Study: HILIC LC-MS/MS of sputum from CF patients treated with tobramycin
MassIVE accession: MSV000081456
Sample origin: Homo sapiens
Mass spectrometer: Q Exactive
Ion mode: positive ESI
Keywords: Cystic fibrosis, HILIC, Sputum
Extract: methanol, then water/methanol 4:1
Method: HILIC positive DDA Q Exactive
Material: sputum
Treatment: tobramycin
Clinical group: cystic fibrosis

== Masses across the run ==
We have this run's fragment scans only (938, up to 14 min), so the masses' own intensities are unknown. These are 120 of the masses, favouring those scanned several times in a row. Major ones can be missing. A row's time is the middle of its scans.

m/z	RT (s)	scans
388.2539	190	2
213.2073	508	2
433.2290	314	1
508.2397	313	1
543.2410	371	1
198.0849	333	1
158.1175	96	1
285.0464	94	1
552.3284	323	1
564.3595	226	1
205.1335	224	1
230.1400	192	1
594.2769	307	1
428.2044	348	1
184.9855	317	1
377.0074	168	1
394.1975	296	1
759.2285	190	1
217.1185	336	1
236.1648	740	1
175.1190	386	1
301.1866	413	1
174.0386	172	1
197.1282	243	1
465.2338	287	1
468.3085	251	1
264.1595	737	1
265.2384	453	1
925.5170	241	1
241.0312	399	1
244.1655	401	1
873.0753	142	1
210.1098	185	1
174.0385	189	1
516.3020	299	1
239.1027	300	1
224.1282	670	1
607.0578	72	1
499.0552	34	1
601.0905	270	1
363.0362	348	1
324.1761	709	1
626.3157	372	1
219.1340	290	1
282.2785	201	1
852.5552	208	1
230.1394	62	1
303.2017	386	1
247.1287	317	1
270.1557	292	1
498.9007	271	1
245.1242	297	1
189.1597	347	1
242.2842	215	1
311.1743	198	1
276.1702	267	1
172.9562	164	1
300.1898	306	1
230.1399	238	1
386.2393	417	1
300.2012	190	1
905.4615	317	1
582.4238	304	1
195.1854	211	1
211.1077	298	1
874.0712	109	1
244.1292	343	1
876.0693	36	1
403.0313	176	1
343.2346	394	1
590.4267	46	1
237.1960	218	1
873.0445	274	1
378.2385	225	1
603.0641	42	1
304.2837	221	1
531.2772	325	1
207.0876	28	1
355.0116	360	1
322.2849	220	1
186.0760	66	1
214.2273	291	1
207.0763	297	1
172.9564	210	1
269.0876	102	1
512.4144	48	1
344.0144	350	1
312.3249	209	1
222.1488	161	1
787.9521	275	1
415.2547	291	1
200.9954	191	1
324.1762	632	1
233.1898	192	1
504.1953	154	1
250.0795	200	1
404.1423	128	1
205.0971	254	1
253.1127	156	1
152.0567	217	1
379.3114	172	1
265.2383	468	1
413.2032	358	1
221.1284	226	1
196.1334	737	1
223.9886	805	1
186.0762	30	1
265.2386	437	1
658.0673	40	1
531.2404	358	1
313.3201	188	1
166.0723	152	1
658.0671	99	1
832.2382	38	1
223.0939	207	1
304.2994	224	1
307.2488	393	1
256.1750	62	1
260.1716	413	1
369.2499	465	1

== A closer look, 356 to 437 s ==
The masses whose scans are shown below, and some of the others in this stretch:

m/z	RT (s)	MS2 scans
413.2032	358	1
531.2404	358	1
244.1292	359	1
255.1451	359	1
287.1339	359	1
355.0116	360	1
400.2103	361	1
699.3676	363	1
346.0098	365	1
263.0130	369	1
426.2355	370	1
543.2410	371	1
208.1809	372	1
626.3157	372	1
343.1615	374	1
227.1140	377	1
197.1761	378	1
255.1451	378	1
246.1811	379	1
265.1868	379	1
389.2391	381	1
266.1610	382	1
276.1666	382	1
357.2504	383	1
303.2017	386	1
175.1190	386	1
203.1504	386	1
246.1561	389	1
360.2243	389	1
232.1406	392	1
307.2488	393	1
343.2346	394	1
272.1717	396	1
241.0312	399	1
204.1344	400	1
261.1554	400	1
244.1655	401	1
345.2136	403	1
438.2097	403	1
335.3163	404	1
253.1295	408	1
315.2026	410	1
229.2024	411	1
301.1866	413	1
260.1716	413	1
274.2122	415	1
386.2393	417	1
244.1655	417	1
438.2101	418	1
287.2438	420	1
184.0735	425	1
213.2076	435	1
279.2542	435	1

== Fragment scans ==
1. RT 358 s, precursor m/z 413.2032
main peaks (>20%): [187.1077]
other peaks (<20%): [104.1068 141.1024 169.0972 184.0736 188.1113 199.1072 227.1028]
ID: Ion C18H29N4O7+, likely [M+H]+ of C18H28N4O7; structure open. Likely class: Polypeptides.
Fragment ions: 227.1028 = C10H15N2O4+; 199.1072 = C9H15N2O3+; 187.1077 = C8H15N2O3+; 169.0972 = C8H13N2O2+; 141.1024 = C7H13N2O+; 104.1068 = C5H14NO+
Possible structures for C18H28N4O7 [M+H]+ (probability): CC(NC(=O)C1CCCN1C(=O)C(CCC(=O)O)NC(=O)C1CCCN1)C(=O)O (in silico): 0.20; none of these: 0.80

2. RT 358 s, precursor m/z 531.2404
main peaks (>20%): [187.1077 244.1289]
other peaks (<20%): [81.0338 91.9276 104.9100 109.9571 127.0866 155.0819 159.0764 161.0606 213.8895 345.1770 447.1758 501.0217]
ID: Ion C21H35N6O10+, likely [M+H]+ of C21H34N6O10; structure open. Likely class: Polypeptides.
Fragment ions: 345.1770 = C14H25N4O6+; 244.1289 = C10H18N3O4+; 187.1077 = C8H15N2O3+; 161.0606 = C10H9O2+; 159.0764 = C6H11N2O3+; 155.0819 = C7H11N2O2+; 127.0866 = C6H11N2O+; 81.0338 = C5H5O+

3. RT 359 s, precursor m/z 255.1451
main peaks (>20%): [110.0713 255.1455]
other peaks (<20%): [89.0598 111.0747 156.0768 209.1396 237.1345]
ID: Tentative: histidyl-dl-valine (C11H18N4O3, [M+H]+), OC(=O)C(NC(=O)C(N)Cc1c[nH]cn1)C(C)C, or a close isomer.
Fragment ions: 255.1455 = precursor; 237.1345 = C11H17N4O2+; 209.1396 = C10H17N4O+; 156.0768 = C6H10N3O2+; 110.0713 = C5H8N3+

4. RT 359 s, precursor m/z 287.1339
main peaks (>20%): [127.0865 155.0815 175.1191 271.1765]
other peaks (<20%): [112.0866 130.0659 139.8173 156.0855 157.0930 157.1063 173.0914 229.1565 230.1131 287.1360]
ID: Ion C11H19N4O5+, likely [M+H]+ of C11H18N4O5; structure open.
Fragment ions: 287.1360 = precursor; 230.1131 = C9H16N3O4+; 175.1191 = C6H15N4O2+; 173.0914 = C7H13N2O3+; 155.0815 = C7H11N2O2+; 130.0659 = C9H8N+; 127.0865 = C6H11N2O+; 112.0866 = C5H10N3+
Possible structures for C11H18N4O5 [M+H]+ (probability): NCC(=O)N1CCCC1C(=O)NCC(=O)NCC(=O)O: 0.14; none of these: 0.86

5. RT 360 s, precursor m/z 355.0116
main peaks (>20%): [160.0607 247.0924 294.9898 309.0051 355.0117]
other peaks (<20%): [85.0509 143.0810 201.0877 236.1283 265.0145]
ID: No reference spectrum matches. Formula: undetermined. Neutral losses: CH2O2 to 309.0051, C2H4O2 to 294.9898. Small ions: 143.0810 C6H11N2O2+.

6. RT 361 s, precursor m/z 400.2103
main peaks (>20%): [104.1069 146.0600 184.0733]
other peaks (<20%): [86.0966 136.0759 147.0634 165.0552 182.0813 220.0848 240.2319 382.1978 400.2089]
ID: A weak lead: LPC 8:0;O, C16H34NO8P, [M+H]+.
Fragment ions: 400.2089 = precursor; 382.1978 = C16H33NO7P+; 240.2319 = C15H30NO+; 184.0733 = C5H15NO4P+; 182.0813 = C9H12NO3+; 165.0552 = C9H9O3+; 146.0600 = C9H8NO+; 136.0759 = C8H10NO+; 104.1069 = C5H14NO+; 86.0966 = C5H12N+

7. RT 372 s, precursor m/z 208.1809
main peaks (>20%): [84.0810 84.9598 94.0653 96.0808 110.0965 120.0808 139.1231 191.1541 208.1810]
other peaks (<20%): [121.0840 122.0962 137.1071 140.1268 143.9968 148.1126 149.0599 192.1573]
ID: Ion formula probably C12H22N3+. Another ion of the same compound would help confirm this.
Fragment ions: 208.1810 = precursor; 191.1541 = C12H19N2+; 148.1126 = C10H14N+; 139.1231 = C8H15N2+; 137.1071 = C8H13N2+; 122.0962 = C8H12N+; 120.0808 = C8H10N+; 110.0965 = C7H12N+; 96.0808 = C6H10N+; 94.0653 = C6H8N+; 84.0810 = C5H10N+

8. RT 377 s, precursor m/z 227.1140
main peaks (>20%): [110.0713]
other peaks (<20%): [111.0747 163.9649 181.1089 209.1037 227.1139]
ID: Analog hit: Histidinyl-Isoleucine | CCC(C)C(NC(=O)C(N)Cc1c[nH]cn1)C(=O)O | [M+H]+ | delta -42.0470 | -C3H6. That gives C9H14N4O3 ([M+H]+).
Fragment ions: 227.1139 = precursor; 209.1037 = C9H13N4O2+; 181.1089 = C8H13N4O+; 110.0713 = C5H8N3+

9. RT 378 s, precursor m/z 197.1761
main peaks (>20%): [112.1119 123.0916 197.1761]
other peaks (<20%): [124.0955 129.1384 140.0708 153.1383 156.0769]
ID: Ion C10H21N4+, likely [M+H]+ of C10H20N4; structure open.
Fragment ions: 197.1761 = precursor; 153.1383 = C9H17N2+; 129.1384 = C7H17N2+; 123.0916 = C7H11N2+; 112.1119 = C7H14N+
Possible structures for C10H20N4 [M+H]+ (probability): N'-(4-imidazol-1-ylbutyl)propane-1,3-diamine, NCCCNCCCCn1ccnc1: 0.43; none of these: 0.57

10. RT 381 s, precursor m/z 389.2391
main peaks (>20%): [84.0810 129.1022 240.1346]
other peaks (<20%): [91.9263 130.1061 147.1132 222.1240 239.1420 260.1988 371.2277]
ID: Ion C17H33N4O6+, likely [M+H]+ of C17H32N4O6; structure open.
Fragment ions: 371.2277 = C17H31N4O5+; 240.1346 = C11H18N3O3+; 147.1132 = C6H15N2O2+; 129.1022 = C6H13N2O+; 84.0810 = C5H10N+
Possible structures for C17H32N4O6 [M+H]+ (probability): Glu-Lys-Leu, CC(C)CC(NC(=O)C(CCCCN)NC(=O)C(N)CCC(=O)O)C(=O)O: 0.15; Glu-Lys-Ile, CCC(C)C(NC(=O)C(CCCCN)NC(=O)C(N)CCC(=O)O)C(=O)O: 0.05; none of these: 0.80

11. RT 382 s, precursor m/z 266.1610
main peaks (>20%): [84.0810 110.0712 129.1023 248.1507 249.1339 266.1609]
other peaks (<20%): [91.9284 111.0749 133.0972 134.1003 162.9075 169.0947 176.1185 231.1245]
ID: Ion C12H20N5O2+, likely [M+H]+ of C12H19N5O2; structure open. Likely class: Carboxylic acids and derivatives.
Fragment ions: 266.1609 = precursor; 249.1339 = C12H17N4O2+; 248.1507 = C12H18N5O+; 231.1245 = C12H15N4O+; 176.1185 = C10H14N3+; 133.0972 = C5H13N2O2+; 129.1023 = C6H13N2O+; 110.0712 = C5H8N3+; 84.0810 = C5H10N+
Possible structures for C12H19N5O2 [M+H]+ (probability): NCCCCC1NC(=O)C(Cc2cnc[nH]2)NC1=O (in silico): 0.15; none of these: 0.85

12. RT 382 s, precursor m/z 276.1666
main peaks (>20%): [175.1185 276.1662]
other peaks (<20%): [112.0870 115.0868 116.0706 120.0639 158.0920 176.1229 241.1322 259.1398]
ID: Ion C10H22N5O4+, likely [M+H]+ of C10H21N5O4; structure open. Likely class: Carboxylic acids and derivatives.
Fragment ions: 276.1662 = precursor; 259.1398 = C10H19N4O4+; 175.1185 = C6H15N4O2+; 158.0920 = C6H12N3O2+; 116.0706 = C5H10NO2+; 115.0868 = C5H11N2O+; 112.0870 = C5H10N3+
Possible structures for C10H21N5O4 [M+H]+ (probability): CC(O)C(N)C(=O)NC(CCCN=C(N)N)C(=O)O: 0.27; Arginylthreonine, CC(O)C(NC(=O)C(N)CCCNC(=N)N)C(=O)O: 0.07; none of these: 0.66

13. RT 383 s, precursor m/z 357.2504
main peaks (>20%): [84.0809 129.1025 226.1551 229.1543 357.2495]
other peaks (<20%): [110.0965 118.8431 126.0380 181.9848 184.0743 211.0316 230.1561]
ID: Ion C17H33N4O4+, likely [M+H]+ of C17H32N4O4; structure open.
Fragment ions: 357.2495 = precursor; 229.1543 = C11H21N2O3+; 226.1551 = C11H20N3O2+; 129.1025 = C6H13N2O+; 110.0965 = C7H12N+; 84.0809 = C5H10N+
Possible structures for C17H32N4O4 [M+H]+ (probability): Lys-Pro-Ile, CCC(C)C(NC(=O)C1CCCN1C(=O)C(N)CCCCN)C(=O)O: 0.07; Lys-Pro-Leu, CC(C)CC(NC(=O)C1CCCN1C(=O)C(N)CCCCN)C(=O)O: 0.04; none of these: 0.89

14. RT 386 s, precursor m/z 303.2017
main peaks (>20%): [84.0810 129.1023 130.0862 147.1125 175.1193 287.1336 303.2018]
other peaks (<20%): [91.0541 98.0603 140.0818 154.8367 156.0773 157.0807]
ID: Ion C13H27N4O4+, likely [M+H]+ of C13H26N4O4; structure open. Likely class: Polypeptides.
Fragment ions: 303.2018 = precursor; 175.1193 = C6H15N4O2+; 156.0773 = C6H10N3O2+; 147.1125 = C6H15N2O2+; 140.0818 = C6H10N3O+; 130.0862 = C6H12NO2+; 129.1023 = C6H13N2O+; 98.0603 = C5H8NO+; 91.0541 = C7H7+; 84.0810 = C5H10N+
Possible structures for C13H26N4O4 [M+H]+ (probability): glycylvalyllysine, CC(C)C(NC(=O)CN)C(=O)NC(CCCCN)C(=O)O: 0.48; none of these: 0.52

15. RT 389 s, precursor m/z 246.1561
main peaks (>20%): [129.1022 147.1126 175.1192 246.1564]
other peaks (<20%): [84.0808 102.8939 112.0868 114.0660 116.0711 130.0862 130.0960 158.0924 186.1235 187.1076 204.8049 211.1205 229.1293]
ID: Ion C9H20N5O3+, likely [M+H]+ of C9H19N5O3; structure open. Likely class: Carboxylic acids and derivatives.
Fragment ions: 246.1564 = precursor; 229.1293 = C9H17N4O3+; 187.1076 = C8H15N2O3+; 186.1235 = C8H16N3O2+; 175.1192 = C6H15N4O2+; 158.0924 = C6H12N3O2+; 147.1126 = C6H15N2O2+; 130.0862 = C6H12NO2+; 129.1022 = C6H13N2O+; 116.0711 = C5H10NO2+; 114.0660 = C4H8N3O+; 112.0868 = C5H10N3+; 84.0808 = C5H10N+
Possible structures for C9H19N5O3 [M+H]+ (probability): alanylarginine, CC(N)C(=O)NC(CCCN=C(N)N)C(=O)O: 0.08; Arginylalanine, CC(NC(=O)C(N)CCCNC(=N)N)C(=O)O: 0.08; none of these: 0.84

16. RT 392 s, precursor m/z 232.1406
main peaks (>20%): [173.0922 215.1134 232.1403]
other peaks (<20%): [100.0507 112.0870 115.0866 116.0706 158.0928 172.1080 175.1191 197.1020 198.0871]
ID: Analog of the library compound (CCC(=O)NC(CCCN=C(N)N)C(=O)O); mass difference +0.9952, +N -CH. Ion C8H18N5O3+, neutral C8H17N5O3. The formula is firmer than the structure.
Fragment ions: 232.1403 = precursor; 215.1134 = C8H15N4O3+; 175.1191 = C6H15N4O2+; 173.0922 = C7H13N2O3+; 172.1080 = C7H14N3O2+; 158.0928 = C6H12N3O2+; 116.0706 = C5H10NO2+; 115.0866 = C5H11N2O+; 112.0870 = C5H10N3+

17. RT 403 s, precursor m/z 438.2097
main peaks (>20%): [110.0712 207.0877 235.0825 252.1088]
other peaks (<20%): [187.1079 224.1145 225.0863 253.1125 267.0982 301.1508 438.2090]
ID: Ion C18H28N7O6+, likely [M+H]+ of C18H27N7O6; structure open. Likely class: Polypeptides.
Fragment ions: 438.2090 = precursor; 301.1508 = C12H21N4O5+; 267.0982 = C12H15N2O5+; 252.1088 = C10H14N5O3+; 235.0825 = C10H11N4O3+; 225.0863 = C10H13N2O4+; 224.1145 = C9H14N5O2+; 207.0877 = C9H11N4O2+; 187.1079 = C8H15N2O3+; 110.0712 = C5H8N3+
Possible structures for C18H27N7O6 [M+H]+ (probability): CC(NC(=O)C1CCCN1C(=O)C(CC(N)=O)NC(=O)C(N)Cc1cnc[nH]1)C(=O)O (in silico): 0.22; none of these: 0.78

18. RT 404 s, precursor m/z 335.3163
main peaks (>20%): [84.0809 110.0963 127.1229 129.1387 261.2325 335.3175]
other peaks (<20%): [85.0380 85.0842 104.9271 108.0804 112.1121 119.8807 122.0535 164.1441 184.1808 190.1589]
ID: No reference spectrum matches. Formula candidates: C20H39N4+ 0.46. Small ions: 129.1387 C7H17N2+, 127.1229 C7H15N2+, 112.1121 C7H14N+, 110.0963 C7H12N+, 108.0804 C7H10N+, 84.0809 C5H10N+. Commonly read as 84.0809 (lysine or pipecolate immonium), though other structures fit.

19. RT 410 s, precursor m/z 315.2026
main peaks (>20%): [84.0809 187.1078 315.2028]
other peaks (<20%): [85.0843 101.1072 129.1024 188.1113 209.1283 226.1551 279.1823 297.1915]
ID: Ion C14H27N4O4+, likely [M+H]+ of C14H26N4O4; structure open.
Fragment ions: 315.2028 = precursor; 297.1915 = C14H25N4O3+; 279.1823 = C14H23N4O2+; 226.1551 = C11H20N3O2+; 209.1283 = C11H17N2O2+; 187.1078 = C8H15N2O3+; 129.1024 = C6H13N2O+; 101.1072 = C5H13N2+; 84.0809 = C5H10N+
Possible structures for C14H26N4O4 [M+H]+ (probability): Lys-Pro-Ala, CC(NC(=O)C1CCCN1C(=O)C(N)CCCCN)C(=O)O: 0.38; none of these: 0.62

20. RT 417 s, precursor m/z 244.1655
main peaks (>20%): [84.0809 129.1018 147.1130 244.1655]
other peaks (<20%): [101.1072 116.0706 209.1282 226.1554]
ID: Level 3: C11H21N3O3 | [M+H]+ | Lysylproline or isomer | NCCCCC(N)C(=O)N1CCCC1C(=O)O.
Fragment ions: 244.1655 = precursor; 226.1554 = C11H20N3O2+; 209.1282 = C11H17N2O2+; 147.1130 = C6H15N2O2+; 129.1018 = C6H13N2O+; 116.0706 = C5H10NO2+; 101.1072 = C5H13N2+; 84.0809 = C5H10N+

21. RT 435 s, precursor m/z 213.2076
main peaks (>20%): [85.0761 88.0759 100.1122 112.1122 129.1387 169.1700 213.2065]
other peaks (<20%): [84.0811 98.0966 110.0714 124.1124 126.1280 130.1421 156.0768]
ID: Ion C11H25N4+, likely [M+H]+ of C11H24N4; structure open.
Fragment ions: 213.2065 = precursor; 169.1700 = C10H21N2+; 129.1387 = C7H17N2+; 126.1280 = C8H16N+; 124.1124 = C8H14N+; 112.1122 = C7H14N+; 110.0714 = C5H8N3+; 100.1122 = C6H14N+; 98.0966 = C6H12N+; 85.0761 = C4H9N2+; 84.0811 = C5H10N+

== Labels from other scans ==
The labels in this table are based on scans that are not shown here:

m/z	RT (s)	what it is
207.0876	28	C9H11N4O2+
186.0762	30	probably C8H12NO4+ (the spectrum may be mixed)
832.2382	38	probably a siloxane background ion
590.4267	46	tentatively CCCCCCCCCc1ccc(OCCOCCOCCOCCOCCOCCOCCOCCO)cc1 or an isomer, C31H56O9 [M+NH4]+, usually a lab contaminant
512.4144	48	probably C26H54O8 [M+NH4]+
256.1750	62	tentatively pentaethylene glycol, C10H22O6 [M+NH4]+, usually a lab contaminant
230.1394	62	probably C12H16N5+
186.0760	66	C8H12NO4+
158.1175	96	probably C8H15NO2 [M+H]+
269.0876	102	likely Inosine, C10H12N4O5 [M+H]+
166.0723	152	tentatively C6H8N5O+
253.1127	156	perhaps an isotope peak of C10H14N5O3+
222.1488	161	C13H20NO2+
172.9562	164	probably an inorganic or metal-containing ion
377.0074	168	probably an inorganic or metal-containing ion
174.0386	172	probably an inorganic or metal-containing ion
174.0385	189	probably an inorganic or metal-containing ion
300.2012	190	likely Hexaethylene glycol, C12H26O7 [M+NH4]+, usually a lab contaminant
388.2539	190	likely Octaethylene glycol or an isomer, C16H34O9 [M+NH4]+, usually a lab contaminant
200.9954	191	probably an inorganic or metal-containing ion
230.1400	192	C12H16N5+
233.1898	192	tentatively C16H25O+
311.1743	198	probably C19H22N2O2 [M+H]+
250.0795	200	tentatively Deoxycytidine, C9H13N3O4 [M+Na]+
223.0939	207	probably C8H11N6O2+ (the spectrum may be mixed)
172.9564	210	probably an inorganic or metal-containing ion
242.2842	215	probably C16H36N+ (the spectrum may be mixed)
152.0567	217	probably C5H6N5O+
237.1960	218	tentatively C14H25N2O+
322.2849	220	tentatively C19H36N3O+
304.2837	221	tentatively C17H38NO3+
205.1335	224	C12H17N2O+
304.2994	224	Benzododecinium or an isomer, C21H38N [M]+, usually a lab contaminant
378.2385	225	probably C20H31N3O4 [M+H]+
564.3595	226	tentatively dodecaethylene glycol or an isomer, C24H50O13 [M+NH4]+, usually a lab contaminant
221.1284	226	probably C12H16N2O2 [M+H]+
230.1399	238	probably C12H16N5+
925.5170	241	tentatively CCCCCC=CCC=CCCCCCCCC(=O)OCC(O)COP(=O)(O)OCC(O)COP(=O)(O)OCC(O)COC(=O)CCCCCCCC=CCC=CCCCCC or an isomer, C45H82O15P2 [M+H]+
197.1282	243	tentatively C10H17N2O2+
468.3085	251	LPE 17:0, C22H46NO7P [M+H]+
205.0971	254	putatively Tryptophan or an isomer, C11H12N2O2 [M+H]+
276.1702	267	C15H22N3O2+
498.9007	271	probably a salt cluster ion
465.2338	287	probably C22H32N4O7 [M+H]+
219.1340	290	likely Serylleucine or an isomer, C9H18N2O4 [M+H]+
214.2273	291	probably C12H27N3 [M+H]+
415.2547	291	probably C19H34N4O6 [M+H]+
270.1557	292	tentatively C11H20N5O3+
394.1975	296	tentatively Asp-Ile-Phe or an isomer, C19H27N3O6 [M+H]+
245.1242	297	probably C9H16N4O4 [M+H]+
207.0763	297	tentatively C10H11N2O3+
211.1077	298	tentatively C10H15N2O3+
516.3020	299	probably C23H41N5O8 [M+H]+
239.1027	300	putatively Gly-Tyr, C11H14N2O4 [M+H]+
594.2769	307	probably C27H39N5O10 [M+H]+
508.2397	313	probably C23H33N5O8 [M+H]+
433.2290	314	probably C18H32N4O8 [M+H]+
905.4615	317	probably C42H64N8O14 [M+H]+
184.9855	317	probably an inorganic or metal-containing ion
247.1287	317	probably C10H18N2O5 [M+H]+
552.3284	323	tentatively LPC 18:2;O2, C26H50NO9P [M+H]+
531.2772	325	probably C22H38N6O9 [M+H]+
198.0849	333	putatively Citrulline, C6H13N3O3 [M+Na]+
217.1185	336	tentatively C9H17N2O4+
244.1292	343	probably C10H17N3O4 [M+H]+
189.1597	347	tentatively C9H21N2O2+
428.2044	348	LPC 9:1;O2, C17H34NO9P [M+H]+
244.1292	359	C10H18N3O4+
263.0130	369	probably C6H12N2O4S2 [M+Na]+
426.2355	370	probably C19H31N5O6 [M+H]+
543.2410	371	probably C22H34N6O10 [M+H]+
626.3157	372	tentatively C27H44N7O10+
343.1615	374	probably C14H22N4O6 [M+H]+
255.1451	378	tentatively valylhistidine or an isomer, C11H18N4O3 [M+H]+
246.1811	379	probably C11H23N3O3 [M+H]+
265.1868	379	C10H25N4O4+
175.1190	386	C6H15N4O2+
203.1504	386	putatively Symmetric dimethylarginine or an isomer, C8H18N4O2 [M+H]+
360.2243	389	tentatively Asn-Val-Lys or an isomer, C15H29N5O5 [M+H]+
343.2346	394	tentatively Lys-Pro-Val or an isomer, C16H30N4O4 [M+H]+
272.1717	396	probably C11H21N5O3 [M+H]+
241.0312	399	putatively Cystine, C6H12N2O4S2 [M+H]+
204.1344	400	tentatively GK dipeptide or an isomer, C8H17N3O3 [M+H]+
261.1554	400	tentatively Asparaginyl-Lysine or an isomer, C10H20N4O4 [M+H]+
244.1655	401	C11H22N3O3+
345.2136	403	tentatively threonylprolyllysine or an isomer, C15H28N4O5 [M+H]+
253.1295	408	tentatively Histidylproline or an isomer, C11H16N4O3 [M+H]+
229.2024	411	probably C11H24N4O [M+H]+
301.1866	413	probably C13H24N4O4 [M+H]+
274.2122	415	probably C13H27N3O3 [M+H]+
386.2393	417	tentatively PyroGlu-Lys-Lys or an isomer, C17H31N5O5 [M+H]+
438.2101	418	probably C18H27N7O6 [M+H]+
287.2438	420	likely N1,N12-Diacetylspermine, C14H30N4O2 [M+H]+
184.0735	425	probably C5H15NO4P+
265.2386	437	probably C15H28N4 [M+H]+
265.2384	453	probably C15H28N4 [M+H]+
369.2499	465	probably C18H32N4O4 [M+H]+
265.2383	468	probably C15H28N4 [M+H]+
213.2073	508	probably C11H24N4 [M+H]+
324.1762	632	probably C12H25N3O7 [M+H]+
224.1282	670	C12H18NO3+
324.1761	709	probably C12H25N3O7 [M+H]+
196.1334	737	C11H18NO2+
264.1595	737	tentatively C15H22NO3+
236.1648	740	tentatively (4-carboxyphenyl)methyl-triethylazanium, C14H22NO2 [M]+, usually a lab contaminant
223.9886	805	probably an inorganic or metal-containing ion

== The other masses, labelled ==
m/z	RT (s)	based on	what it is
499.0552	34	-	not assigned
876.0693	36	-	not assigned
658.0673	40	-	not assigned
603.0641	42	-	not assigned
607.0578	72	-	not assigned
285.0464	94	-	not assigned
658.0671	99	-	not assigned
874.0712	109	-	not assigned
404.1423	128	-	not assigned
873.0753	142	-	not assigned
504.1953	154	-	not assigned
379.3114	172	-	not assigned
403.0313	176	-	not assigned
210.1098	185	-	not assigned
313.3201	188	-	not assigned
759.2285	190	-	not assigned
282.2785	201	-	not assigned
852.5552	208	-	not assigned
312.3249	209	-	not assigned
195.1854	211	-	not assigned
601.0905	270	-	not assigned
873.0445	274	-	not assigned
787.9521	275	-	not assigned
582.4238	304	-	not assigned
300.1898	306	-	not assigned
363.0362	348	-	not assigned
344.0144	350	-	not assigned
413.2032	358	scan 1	probably C18H28N4O7 [M+H]+
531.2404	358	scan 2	probably C21H34N6O10 [M+H]+
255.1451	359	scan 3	tentatively histidyl-dl-valine or an isomer, C11H18N4O3 [M+H]+
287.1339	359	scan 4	probably C11H18N4O5 [M+H]+
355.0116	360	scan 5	not assigned
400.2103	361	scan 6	tentatively LPC 8:0;O, C16H34NO8P [M+H]+
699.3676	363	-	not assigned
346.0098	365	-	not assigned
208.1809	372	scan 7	tentatively C12H22N3+
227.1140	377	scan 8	probably C9H14N4O3 [M+H]+
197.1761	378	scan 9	probably C10H20N4 [M+H]+
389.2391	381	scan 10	probably C17H32N4O6 [M+H]+
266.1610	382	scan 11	probably C12H19N5O2 [M+H]+
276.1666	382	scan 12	probably C10H21N5O4 [M+H]+
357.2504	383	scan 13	probably C17H32N4O4 [M+H]+
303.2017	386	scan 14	probably C13H26N4O4 [M+H]+
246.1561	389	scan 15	probably C9H19N5O3 [M+H]+
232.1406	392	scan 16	C8H18N5O3+
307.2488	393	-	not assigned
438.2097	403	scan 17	probably C18H27N7O6 [M+H]+
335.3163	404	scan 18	not assigned
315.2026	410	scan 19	probably C14H26N4O4 [M+H]+
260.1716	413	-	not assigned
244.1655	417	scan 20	tentatively Lysylproline or an isomer, C11H21N3O3 [M+H]+
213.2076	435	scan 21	probably C11H24N4 [M+H]+
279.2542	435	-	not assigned